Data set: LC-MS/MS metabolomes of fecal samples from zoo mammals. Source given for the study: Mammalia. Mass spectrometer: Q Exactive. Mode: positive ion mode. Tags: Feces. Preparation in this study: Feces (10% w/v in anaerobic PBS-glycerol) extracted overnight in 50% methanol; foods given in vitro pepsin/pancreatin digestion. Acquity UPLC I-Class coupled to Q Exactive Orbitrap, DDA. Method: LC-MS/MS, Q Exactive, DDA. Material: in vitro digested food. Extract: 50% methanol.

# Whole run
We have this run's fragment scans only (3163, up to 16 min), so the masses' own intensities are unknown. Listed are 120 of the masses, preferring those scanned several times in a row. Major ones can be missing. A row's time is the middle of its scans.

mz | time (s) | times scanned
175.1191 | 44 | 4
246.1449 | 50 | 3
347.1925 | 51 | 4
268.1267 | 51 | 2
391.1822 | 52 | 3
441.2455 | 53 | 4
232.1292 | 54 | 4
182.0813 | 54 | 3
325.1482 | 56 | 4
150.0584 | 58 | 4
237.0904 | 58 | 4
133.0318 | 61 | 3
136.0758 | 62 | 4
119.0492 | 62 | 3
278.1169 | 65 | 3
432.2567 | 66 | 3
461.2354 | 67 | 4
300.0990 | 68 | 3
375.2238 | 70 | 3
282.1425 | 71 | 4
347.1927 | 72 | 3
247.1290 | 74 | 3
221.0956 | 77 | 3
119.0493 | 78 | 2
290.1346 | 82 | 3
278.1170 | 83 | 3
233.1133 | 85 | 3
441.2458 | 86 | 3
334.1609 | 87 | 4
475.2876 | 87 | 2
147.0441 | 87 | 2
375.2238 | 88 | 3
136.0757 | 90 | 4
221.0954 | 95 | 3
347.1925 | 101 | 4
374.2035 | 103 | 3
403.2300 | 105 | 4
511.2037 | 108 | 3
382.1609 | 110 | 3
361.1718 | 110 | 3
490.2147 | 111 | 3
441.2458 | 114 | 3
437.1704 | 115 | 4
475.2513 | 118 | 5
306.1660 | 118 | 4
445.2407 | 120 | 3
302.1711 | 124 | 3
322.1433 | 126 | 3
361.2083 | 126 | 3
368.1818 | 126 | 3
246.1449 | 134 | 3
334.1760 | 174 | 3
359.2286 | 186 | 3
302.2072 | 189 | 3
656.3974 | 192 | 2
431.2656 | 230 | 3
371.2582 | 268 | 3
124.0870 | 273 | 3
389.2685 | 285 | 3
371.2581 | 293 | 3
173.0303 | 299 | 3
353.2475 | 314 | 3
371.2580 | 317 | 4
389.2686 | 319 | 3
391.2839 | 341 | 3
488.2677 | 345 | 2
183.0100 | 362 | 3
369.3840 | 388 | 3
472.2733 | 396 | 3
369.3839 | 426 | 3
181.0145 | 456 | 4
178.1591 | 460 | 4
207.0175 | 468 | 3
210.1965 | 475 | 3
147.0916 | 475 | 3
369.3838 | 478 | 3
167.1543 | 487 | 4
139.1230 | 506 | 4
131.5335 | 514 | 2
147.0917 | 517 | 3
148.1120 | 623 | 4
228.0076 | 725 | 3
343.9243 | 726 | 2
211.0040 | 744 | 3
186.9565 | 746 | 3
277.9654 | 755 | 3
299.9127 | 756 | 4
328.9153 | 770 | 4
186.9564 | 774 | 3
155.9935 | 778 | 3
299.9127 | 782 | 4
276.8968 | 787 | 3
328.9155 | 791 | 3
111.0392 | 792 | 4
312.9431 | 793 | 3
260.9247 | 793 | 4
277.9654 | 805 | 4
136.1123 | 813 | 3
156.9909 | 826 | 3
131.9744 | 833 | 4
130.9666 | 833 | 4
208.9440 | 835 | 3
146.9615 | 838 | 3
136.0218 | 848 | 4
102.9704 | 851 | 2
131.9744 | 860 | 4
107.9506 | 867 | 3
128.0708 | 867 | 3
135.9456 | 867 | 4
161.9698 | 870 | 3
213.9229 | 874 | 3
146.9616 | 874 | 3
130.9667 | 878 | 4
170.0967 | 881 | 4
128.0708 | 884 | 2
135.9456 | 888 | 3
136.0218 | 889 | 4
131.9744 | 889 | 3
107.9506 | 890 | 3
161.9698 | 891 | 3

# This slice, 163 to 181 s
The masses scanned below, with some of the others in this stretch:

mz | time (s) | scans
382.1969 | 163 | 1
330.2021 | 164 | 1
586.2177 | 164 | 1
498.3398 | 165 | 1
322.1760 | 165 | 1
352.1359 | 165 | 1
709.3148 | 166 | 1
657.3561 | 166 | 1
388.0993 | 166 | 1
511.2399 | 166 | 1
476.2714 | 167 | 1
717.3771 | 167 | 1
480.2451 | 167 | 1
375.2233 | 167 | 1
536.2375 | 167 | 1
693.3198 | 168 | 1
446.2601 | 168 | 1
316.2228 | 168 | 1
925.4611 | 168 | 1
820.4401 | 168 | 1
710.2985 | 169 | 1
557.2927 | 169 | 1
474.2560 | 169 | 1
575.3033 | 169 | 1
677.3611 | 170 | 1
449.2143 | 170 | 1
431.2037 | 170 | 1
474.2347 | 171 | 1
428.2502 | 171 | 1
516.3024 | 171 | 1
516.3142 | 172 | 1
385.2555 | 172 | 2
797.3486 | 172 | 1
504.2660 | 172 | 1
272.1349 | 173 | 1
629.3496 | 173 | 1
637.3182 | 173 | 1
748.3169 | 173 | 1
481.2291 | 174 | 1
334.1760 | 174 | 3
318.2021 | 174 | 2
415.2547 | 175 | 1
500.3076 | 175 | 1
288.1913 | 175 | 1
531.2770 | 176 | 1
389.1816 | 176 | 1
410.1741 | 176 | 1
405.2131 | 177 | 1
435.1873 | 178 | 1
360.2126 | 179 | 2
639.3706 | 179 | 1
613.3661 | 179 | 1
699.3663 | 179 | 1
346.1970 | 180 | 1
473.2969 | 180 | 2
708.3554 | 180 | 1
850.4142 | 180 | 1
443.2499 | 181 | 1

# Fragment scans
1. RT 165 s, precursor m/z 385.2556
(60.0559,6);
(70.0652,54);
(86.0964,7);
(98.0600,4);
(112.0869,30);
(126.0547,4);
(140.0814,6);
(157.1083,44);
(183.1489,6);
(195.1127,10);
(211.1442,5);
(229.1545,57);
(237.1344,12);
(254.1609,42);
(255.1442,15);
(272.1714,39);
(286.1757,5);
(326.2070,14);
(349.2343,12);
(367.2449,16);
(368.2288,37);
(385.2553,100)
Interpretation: The ion is C17H33N6O4+. Confidence 1.00.
Peak assignments:
70.0652: C4H8N+
86.0964: C5H12N+
98.0600: C5H8NO+
112.0869: C5H10N3+
126.0547: C6H8NO2+
140.0814: C6H10N3O+
157.1083: C6H13N4O+
183.1489: C10H19N2O+
195.1127: C10H15N2O2+
211.1442: C11H19N2O2+
229.1545: C11H21N2O3+
237.1344: C11H17N4O2+
254.1609: C11H20N5O2+
255.1442: C11H19N4O3+
272.1714: C11H22N5O3+
286.1757: C13H24N3O4+ (C4H9N3 lost)
326.2070: C16H28N3O4+ (CH5N3 lost)
349.2343: C17H29N6O2+ (2 H2O lost)
367.2449: C17H31N6O3+ (H2O lost)
368.2288: C17H30N5O4+ (NH3 lost)
385.2553: C17H33N6O4+ precursor

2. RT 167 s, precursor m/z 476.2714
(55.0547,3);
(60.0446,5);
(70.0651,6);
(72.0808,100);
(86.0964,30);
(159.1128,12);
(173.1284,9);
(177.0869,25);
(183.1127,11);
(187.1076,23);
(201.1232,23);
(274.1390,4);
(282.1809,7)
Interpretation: C20H38N5O8+; most likely C20H37N5O8 as [M+H]+. No structure assigned. Confidence 0.77.
Peak assignments:
60.0446: C2H6NO+
70.0651: C4H8N+
72.0808: C4H10N+
86.0964: C5H12N+
159.1128: C7H15N2O2+
173.1284: C8H17N2O2+
177.0869: C6H13N2O4+
183.1127: C9H15N2O2+
187.1076: C8H15N2O3+
201.1232: C9H17N2O3+
282.1809: C14H24N3O3+

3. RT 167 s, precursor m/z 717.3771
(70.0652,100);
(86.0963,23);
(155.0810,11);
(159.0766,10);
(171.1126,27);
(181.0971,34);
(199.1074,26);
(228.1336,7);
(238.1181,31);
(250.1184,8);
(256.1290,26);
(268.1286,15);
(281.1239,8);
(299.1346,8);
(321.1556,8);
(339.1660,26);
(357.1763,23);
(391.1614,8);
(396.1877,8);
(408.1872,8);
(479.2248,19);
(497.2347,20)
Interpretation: Best ion formula, uncertain: C30H53N8O12+. Confidence 0.52.
Peak assignments:
70.0652: C4H8N+
86.0963: C5H12N+
155.0810: C7H11N2O2+
159.0766: C6H11N2O3+
171.1126: C8H15N2O2+
181.0971: C9H13N2O2+
199.1074: C9H15N2O3+
228.1336: C10H18N3O3+
238.1181: C11H16N3O3+
250.1184: C12H16N3O3+
256.1290: C11H18N3O4+
268.1286: C12H18N3O4+
321.1556: C15H21N4O4+
339.1660: C15H23N4O5+
396.1877: C17H26N5O6+

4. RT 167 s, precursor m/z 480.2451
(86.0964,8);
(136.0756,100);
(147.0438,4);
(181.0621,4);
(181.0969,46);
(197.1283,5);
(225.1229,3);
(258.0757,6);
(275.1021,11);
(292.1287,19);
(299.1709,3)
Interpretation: C22H34N5O7+; most likely C22H33N5O7 as [M+H]+. No structure assigned. Confidence 0.99.
Peak assignments:
86.0964: C5H12N+
136.0756: C8H10NO+
181.0969: C9H13N2O2+
197.1283: C10H17N2O2+
258.0757: C14H12NO4+
275.1021: C14H15N2O4+
292.1287: C14H18N3O4+

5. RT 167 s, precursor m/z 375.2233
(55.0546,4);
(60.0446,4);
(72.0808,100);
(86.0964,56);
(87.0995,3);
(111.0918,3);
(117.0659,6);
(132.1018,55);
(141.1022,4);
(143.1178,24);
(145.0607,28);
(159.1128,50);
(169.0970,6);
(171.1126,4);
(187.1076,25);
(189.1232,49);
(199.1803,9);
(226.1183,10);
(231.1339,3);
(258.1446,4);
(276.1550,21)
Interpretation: C16H31N4O6+; most likely C16H30N4O6 as [M+H]+. No structure assigned. Confidence 0.94.
Peak assignments:
60.0446: C2H6NO+
72.0808: C4H10N+
86.0964: C5H12N+
117.0659: C4H9N2O2+
132.1018: C6H14NO2+
141.1022: C7H13N2O+
143.1178: C7H15N2O+
145.0607: C5H9N2O3+
159.1128: C7H15N2O2+
169.0970: C8H13N2O2+
171.1126: C8H15N2O2+
187.1076: C8H15N2O3+
189.1232: C8H17N2O3+
199.1803: C11H23N2O+
226.1183: C10H16N3O3+
258.1446: C11H20N3O4+
276.1550: C11H22N3O5+ (C5H9NO lost)

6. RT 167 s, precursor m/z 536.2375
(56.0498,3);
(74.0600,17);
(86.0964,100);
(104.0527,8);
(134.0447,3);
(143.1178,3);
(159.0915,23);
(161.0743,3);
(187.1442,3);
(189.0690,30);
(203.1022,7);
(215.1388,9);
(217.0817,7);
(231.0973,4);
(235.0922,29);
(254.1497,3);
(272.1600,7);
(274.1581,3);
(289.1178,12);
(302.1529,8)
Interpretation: Best ion formula, uncertain: C21H38N5O9S+. This scan alone may not settle the call. Confidence 0.63.
Peak assignments:
74.0600: C3H8NO+
86.0964: C5H12N+
104.0527: C4H10NS+
159.0915: C10H11N2+
203.1022: C8H15N2O4+
215.1388: C10H19N2O3+
217.0817: C8H13N2O5+
235.0922: C8H15N2O6+
272.1600: C12H22N3O4+
302.1529: C13H24N3O3S+

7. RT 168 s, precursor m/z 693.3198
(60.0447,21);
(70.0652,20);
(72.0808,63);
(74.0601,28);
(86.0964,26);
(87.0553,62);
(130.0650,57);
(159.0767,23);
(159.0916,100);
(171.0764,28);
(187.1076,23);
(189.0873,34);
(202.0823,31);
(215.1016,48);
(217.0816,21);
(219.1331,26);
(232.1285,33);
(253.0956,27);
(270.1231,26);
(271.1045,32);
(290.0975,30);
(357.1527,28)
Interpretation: Small ions: 171.0764 C7H11N2O3+, 159.0916 C10H11N2+, 159.0767 C6H11N2O3+, 130.0650 C9H8N+, 87.0553 C3H7N2O+, 86.0964 C5H12N+, 74.0601 C3H8NO+, 72.0808 C4H10N+, 70.0652 C4H8N+, 60.0447 C2H6NO+. No formula scored well. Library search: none.

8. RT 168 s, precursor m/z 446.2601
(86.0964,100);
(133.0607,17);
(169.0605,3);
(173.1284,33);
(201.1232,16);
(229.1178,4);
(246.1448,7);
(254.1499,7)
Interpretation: C19H36N5O7+; most likely C19H35N5O7 as [M+H]+. No structure assigned. Confidence 0.98.
Peak assignments:
86.0964: C5H12N+
133.0607: C4H9N2O3+
173.1284: C8H17N2O2+
201.1232: C9H17N2O3+
229.1178: C10H17N2O4+
246.1448: C10H20N3O4+
254.1499: C12H20N3O3+

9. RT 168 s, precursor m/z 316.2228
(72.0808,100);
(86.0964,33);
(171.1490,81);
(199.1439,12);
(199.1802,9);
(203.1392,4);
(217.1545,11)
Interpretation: [M+H]+ of C15H29N3O4; probably CC(C)C(N)C(=O)NC(C(=O)NC(C(=O)O)C(C)C)C(C)C or a near isomer. Confidence 0.71.
Peak assignments:
72.0808: C4H10N+
86.0964: C5H12N+
171.1490: C9H19N2O+
199.1439: C10H19N2O2+
199.1802: C11H23N2O+
203.1392: C9H19N2O3+
217.1545: C10H21N2O3+ (C5H9NO lost)

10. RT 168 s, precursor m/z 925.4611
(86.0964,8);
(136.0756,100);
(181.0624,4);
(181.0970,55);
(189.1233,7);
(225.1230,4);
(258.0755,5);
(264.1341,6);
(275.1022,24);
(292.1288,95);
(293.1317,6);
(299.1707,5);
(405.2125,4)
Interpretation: Small ions: 136.0756 C8H10NO+, 86.0964 C5H12N+. No formula scored well. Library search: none.

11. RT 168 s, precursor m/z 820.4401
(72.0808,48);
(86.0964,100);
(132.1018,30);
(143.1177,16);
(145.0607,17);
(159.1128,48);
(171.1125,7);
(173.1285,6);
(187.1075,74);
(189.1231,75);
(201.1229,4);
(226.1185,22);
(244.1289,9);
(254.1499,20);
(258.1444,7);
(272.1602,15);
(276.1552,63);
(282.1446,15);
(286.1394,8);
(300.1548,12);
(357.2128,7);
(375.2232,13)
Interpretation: Small ions: 173.1285 C8H17N2O2+, 171.1125 C8H15N2O2+, 159.1128 C7H15N2O2+, 145.0607 C5H9N2O3+, 143.1177 C7H15N2O+, 132.1018 C6H14NO2+, 86.0964 C5H12N+, 72.0808 C4H10N+. No formula scored well. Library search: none.

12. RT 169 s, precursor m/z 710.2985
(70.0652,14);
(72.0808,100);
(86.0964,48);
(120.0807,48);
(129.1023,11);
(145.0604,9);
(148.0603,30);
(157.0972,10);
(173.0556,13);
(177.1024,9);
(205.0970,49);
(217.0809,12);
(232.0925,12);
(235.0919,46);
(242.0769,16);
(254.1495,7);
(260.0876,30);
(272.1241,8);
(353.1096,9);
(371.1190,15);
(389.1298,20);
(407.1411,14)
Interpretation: Small ions: 173.0556 C6H9N2O4+, 157.0972 C7H13N2O2+, 148.0603 C5H10NO4+, 145.0604 C5H9N2O3+, 129.1023 C6H13N2O+, 120.0807 C8H10N+, 86.0964 C5H12N+, 72.0808 C4H10N+, 70.0652 C4H8N+. Tentative formulas, best first: C29H48N3O17+ 0.10. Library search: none.

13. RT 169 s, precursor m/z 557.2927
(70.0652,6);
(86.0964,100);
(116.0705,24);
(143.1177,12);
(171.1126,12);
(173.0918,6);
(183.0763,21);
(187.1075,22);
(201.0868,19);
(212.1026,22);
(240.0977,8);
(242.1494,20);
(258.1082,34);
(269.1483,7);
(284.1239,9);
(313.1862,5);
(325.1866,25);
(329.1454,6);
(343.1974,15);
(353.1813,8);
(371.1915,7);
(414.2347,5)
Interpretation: Best ion formula, uncertain: C24H41N6O9+. Confidence 0.53.
Peak assignments:
70.0652: C4H8N+
86.0964: C5H12N+
116.0705: C5H10NO2+
143.1177: C7H15N2O+
171.1126: C8H15N2O2+
173.0918: C7H13N2O3+
183.0763: C8H11N2O3+
187.1075: C8H15N2O3+
201.0868: C8H13N2O4+
212.1026: C9H14N3O3+
240.0977: C10H14N3O4+
242.1494: C11H20N3O3+
258.1082: C10H16N3O5+
284.1239: C12H18N3O5+
329.1454: C13H21N4O6+
343.1974: C15H27N4O5+
371.1915: C16H27N4O6+
414.2347: C18H32N5O6+

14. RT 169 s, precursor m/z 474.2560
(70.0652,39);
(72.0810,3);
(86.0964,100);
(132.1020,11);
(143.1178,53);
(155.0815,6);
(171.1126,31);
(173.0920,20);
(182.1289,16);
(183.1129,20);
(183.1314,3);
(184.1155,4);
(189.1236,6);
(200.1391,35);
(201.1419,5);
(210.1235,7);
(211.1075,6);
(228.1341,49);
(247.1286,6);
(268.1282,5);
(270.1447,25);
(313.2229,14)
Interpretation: C20H36N5O8+; most likely C20H35N5O8 as [M+H]+. No structure assigned. Confidence 0.90.
Peak assignments:
70.0652: C4H8N+
86.0964: C5H12N+
132.1020: C6H14NO2+
143.1178: C7H15N2O+
155.0815: C7H11N2O2+
171.1126: C8H15N2O2+
173.0920: C7H13N2O3+
182.1289: C9H16N3O+
183.1129: C9H15N2O2+
189.1236: C8H17N2O3+
200.1391: C9H18N3O2+
210.1235: C10H16N3O2+
211.1075: C10H15N2O3+
228.1341: C10H18N3O3+
247.1286: C10H19N2O5+
268.1282: C12H18N3O4+
270.1447: C12H20N3O4+
313.2229: C15H29N4O3+

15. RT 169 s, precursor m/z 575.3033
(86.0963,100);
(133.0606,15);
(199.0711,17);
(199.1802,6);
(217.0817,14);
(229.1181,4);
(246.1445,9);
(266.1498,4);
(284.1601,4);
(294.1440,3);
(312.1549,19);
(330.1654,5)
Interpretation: Small ions: 86.0963 C5H12N+. No formula scored well. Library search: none.

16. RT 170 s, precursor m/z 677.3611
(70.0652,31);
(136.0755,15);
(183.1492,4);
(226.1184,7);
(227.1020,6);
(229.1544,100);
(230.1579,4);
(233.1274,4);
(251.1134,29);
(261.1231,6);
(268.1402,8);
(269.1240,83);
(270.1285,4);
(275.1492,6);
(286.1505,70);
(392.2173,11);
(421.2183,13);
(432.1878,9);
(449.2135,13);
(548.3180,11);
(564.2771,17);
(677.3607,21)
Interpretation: C31H49N8O9+; most likely C31H48N8O9 as [M+H]+. No structure assigned. Confidence 0.77.
Peak assignments:
70.0652: C4H8N+
136.0755: C8H10NO+
183.1492: C10H19N2O+
226.1184: C10H16N3O3+
227.1020: C10H15N2O4+
229.1544: C11H21N2O3+
261.1231: C14H17N2O3+
268.1402: C11H18N5O3+
275.1492: C13H23O6+
392.2173: C20H30N3O5+
432.1878: C20H26N5O6+
449.2135: C20H29N6O6+
548.3180: C26H42N7O6+
564.2771: C25H38N7O8+
677.3607: C31H49N8O9+ precursor
Ranked candidates for C31H48N8O9 [M+H]+:
0.22 CCC(C)C(NC(=O)C1CCCN1C(=O)C(Cc1ccc(O)cc1)NC(=O)C(CCCN=C(N)N)NC(=O)C(N)CCC(=O)O)C(=O)O
0.04 CC(C)CC(NC(=O)C(Cc1ccc(O)cc1)NC(=O)C(CCCNC(=N)N)NC(=O)C(N)CCC(=O)O)C(=O)N1CCCC1C(=O)O (in silico)
0.74 other

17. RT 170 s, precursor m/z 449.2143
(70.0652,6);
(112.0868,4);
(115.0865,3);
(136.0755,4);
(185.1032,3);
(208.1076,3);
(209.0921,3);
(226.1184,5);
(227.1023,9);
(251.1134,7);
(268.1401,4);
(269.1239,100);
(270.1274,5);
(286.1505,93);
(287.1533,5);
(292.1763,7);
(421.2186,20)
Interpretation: Best ion formula, uncertain: C20H29N6O6+. Confidence 0.71.
Peak assignments:
70.0652: C4H8N+
226.1184: C10H16N3O3+
227.1023: C10H15N2O4+
251.1134: C11H15N4O3+
268.1401: C11H18N5O3+
269.1239: C11H17N4O4+
286.1505: C11H20N5O4+
421.2186: C19H29N6O5+ (CO lost)

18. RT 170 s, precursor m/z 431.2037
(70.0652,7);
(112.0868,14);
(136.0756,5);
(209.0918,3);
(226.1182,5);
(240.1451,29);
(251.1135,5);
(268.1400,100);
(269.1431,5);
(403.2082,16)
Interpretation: Best ion formula, uncertain: C20H27N6O5+. Another ion of the same compound would help confirm this. Confidence 0.69.
Peak assignments:
70.0652: C4H8N+
112.0868: C5H10N3+
136.0756: C8H10NO+
226.1182: C10H16N3O3+
240.1451: C10H18N5O2+
251.1135: C11H15N4O3+
268.1400: C11H18N5O3+
403.2082: C19H27N6O4+ (CO lost)

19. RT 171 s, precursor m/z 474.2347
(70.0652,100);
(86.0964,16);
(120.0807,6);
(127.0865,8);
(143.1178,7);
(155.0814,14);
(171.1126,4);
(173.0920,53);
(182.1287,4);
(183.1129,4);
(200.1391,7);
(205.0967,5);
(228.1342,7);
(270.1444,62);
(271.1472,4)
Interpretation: C23H32N5O6+; most likely C23H31N5O6 as [M+H]+. No structure assigned. Confidence 1.00.
Peak assignments:
70.0652: C4H8N+
86.0964: C5H12N+
120.0807: C8H10N+
127.0865: C6H11N2O+
143.1178: C7H15N2O+
155.0814: C7H11N2O2+
171.1126: C8H15N2O2+
173.0920: C7H13N2O3+
200.1391: C9H18N3O2+
205.0967: C11H13N2O2+
228.1342: C10H18N3O3+
270.1444: C12H20N3O4+
Ranked candidates for C23H31N5O6 [M+H]+:
0.20 NC(Cc1ccccc1)C(=O)NCC(=O)N1CCCC1C(=O)N1CCCC1C(=O)NCC(=O)O (in silico)
0.80 other

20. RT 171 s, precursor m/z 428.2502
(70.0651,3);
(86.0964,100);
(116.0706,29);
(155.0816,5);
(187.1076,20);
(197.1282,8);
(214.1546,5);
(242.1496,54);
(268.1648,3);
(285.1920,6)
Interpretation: C19H34N5O6+; most likely C19H33N5O6 as [M+H]+. No structure assigned. Confidence 0.99.
Peak assignments:
86.0964: C5H12N+
116.0706: C5H10NO2+
155.0816: C7H11N2O2+
187.1076: C8H15N2O3+
197.1282: C10H17N2O2+
214.1546: C10H20N3O2+
242.1496: C11H20N3O3+
285.1920: C13H25N4O3+

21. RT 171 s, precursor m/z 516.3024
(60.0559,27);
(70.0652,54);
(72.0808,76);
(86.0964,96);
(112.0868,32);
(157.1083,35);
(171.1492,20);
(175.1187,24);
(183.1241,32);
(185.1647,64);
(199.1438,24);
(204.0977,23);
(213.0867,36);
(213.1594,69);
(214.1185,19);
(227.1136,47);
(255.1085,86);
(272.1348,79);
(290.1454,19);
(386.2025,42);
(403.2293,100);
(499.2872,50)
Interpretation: C23H42N5O8+; most likely C23H41N5O8 as [M+H]+. No structure assigned. This scan alone may not settle the call. Confidence 0.86.
Peak assignments:
70.0652: C4H8N+
72.0808: C4H10N+
86.0964: C5H12N+
112.0868: C5H10N3+
157.1083: C6H13N4O+
171.1492: C9H19N2O+
175.1187: C6H15N4O2+
183.1241: C8H15N4O+
185.1647: C10H21N2O+
199.1438: C10H19N2O2+
204.0977: C7H14N3O4+
213.0867: C9H13N2O4+
213.1594: C11H21N2O2+
214.1185: C9H16N3O3+
227.1136: C9H15N4O3+
255.1085: C10H15N4O4+
290.1454: C10H20N5O5+
386.2025: C16H28N5O6+

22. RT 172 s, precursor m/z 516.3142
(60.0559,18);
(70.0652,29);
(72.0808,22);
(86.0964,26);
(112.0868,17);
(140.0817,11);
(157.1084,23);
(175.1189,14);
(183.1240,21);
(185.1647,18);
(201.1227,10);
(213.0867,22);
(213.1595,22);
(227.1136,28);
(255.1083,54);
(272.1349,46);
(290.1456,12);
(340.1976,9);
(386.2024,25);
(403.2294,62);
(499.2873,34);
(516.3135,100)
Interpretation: Best ion formula, uncertain: C22H42N7O7+. Confidence 0.85.
Peak assignments:
70.0652: C4H8N+
72.0808: C4H10N+
86.0964: C5H12N+
112.0868: C5H10N3+
140.0817: C6H10N3O+
157.1084: C6H13N4O+
175.1189: C6H15N4O2+
183.1240: C8H15N4O+
185.1647: C10H21N2O+
201.1227: C9H17N2O3+
213.0867: C9H13N2O4+
213.1595: C11H21N2O2+
227.1136: C9H15N4O3+
255.1083: C10H15N4O4+
272.1349: C10H18N5O4+
290.1456: C10H20N5O5+
340.1976: C15H26N5O4+
386.2024: C16H28N5O6+
403.2294: C16H31N6O6+
499.2873: C22H39N6O7+ (NH3 lost)
516.3135: C22H42N7O7+ precursor

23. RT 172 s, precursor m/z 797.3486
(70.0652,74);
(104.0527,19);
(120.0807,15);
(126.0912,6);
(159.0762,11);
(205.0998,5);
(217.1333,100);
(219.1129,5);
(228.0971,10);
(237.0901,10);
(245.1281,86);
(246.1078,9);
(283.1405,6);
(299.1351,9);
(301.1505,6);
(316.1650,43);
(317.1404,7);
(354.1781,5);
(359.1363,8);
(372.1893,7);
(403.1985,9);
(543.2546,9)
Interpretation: Small ions: 159.0762 C6H11N2O3+, 126.0912 C7H12NO+, 120.0807 C8H10N+, 70.0652 C4H8N+. No formula scored well. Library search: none.

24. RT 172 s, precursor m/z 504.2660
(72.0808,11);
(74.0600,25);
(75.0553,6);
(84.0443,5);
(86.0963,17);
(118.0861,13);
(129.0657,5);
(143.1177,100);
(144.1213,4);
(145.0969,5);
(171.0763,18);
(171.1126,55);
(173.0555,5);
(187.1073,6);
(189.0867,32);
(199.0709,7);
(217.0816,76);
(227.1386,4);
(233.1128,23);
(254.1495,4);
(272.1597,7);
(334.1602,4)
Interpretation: C21H38N5O9+; most likely C21H37N5O9 as [M+H]+. No structure assigned. This scan alone may not settle the call. Confidence 0.92.
Peak assignments:
72.0808: C4H10N+
74.0600: C3H8NO+
75.0553: C2H7N2O+
84.0443: C4H6NO+
86.0963: C5H12N+
118.0861: C5H12NO2+
129.0657: C5H9N2O2+
143.1177: C7H15N2O+
145.0969: C6H13N2O2+
171.0763: C7H11N2O3+
171.1126: C8H15N2O2+
173.0555: C6H9N2O4+
187.1073: C8H15N2O3+
189.0867: C7H13N2O4+
199.0709: C8H11N2O4+
217.0816: C8H13N2O5+
233.1128: C9H17N2O5+
272.1597: C12H22N3O4+
334.1602: C13H24N3O7+

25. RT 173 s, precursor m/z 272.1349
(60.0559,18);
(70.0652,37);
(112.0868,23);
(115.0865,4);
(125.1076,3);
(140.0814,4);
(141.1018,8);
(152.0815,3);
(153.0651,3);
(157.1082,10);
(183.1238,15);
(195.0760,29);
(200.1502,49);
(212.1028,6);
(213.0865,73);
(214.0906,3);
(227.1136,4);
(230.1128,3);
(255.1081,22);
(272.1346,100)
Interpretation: Best ion formula, uncertain: C10H18N5O4+. Confidence 0.68.
Peak assignments:
70.0652: C4H8N+
112.0868: C5H10N3+
115.0865: C5H11N2O+
125.1076: C7H13N2+
140.0814: C6H10N3O+
141.1018: C7H13N2O+
153.0651: C7H9N2O2+
157.1082: C6H13N4O+
183.1238: C8H15N4O+ (C2H3NO3 lost)
195.0760: C9H11N2O3+ (CH7N3O lost)
200.1502: C8H18N5O+ (C2O3 lost)
212.1028: C9H14N3O3+ (CH4N2O lost)
213.0865: C9H13N2O4+ (CH5N3 lost)
227.1136: C9H15N4O3+ (CH3NO lost)
230.1128: C9H16N3O4+ (CH2N2 lost)
255.1081: C10H15N4O4+ (NH3 lost)
272.1346: C10H18N5O4+ precursor

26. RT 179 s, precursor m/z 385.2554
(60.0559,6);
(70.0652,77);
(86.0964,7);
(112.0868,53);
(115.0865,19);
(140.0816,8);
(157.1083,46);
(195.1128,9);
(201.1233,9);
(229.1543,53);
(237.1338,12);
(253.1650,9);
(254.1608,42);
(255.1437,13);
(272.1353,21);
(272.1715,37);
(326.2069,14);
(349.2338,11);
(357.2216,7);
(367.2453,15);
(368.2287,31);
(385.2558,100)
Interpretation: [M+H]+ of C17H32N6O4; a weak lead is Ile-Pro-Arg, CCC(C)C(N)C(=O)N1CCCC1C(=O)NC(CCCN=C(N)N)C(=O)O or something close to it. Confidence 0.69.
Peak assignments:
70.0652: C4H8N+
86.0964: C5H12N+
112.0868: C5H10N3+
115.0865: C5H11N2O+
140.0816: C6H10N3O+
157.1083: C6H13N4O+
195.1128: C10H15N2O2+
201.1233: C9H17N2O3+
229.1543: C11H21N2O3+
237.1338: C11H17N4O2+
253.1650: C12H21N4O2+
254.1608: C11H20N5O2+
272.1353: C10H18N5O4+
272.1715: C11H22N5O3+
326.2069: C16H28N3O4+ (CH5N3 lost)
349.2338: C17H29N6O2+ (2 H2O lost)
367.2453: C17H31N6O3+ (H2O lost)
368.2287: C17H30N5O4+ (NH3 lost)
385.2558: C17H33N6O4+ precursor

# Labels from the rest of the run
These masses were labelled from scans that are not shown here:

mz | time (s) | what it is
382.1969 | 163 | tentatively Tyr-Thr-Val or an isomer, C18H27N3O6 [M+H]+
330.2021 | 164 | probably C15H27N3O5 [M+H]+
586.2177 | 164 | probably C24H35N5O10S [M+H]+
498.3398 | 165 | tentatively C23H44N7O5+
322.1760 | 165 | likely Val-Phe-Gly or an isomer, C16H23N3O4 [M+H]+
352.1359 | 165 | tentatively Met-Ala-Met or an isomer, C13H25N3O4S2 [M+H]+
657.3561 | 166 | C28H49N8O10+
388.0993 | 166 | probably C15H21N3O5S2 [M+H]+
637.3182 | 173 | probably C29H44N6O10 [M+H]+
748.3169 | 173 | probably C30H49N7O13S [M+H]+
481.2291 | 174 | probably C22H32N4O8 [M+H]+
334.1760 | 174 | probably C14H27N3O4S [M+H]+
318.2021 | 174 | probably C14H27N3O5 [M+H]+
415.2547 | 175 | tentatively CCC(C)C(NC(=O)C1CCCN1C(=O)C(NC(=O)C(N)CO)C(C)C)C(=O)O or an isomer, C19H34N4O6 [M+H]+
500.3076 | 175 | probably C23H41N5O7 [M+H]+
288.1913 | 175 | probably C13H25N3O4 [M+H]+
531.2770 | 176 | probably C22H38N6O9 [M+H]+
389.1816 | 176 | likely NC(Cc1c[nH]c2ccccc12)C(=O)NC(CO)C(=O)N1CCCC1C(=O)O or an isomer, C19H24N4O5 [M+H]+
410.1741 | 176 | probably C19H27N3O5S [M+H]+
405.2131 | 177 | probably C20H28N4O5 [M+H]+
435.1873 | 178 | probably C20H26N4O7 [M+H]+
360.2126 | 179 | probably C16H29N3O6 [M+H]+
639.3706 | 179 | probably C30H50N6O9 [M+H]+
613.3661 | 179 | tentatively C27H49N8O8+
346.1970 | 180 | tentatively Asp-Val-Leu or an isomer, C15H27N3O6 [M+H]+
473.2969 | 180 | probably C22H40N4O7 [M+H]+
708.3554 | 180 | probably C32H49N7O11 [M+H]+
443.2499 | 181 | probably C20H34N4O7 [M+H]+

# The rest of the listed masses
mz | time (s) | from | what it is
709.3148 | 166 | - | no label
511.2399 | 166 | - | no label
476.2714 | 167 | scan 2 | probably C20H37N5O8 [M+H]+
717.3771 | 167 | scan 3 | tentatively C30H53N8O12+
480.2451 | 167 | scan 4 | probably C22H33N5O7 [M+H]+
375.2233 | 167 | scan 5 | probably C16H30N4O6 [M+H]+
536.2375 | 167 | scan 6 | tentatively C21H38N5O9S+
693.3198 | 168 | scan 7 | no label
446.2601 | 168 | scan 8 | probably C19H35N5O7 [M+H]+
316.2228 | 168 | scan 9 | likely CC(C)C(N)C(=O)NC(C(=O)NC(C(=O)O)C(C)C)C(C)C or an isomer, C15H29N3O4 [M+H]+
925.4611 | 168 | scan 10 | no label
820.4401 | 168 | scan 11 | no label
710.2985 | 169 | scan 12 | no label
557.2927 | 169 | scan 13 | tentatively C24H41N6O9+
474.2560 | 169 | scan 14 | probably C20H35N5O8 [M+H]+
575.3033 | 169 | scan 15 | no label
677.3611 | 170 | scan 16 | probably C31H48N8O9 [M+H]+
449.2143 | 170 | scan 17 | tentatively C20H29N6O6+
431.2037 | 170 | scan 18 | tentatively C20H27N6O5+
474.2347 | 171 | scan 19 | probably C23H31N5O6 [M+H]+
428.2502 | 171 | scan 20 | probably C19H33N5O6 [M+H]+
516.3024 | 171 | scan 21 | probably C23H41N5O8 [M+H]+
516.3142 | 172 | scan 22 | tentatively C22H42N7O7+
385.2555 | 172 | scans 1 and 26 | tentatively Ile-Pro-Arg or an isomer, C17H32N6O4 [M+H]+
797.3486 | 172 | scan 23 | no label
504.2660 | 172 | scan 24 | probably C21H37N5O9 [M+H]+
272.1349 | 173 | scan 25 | tentatively C10H18N5O4+
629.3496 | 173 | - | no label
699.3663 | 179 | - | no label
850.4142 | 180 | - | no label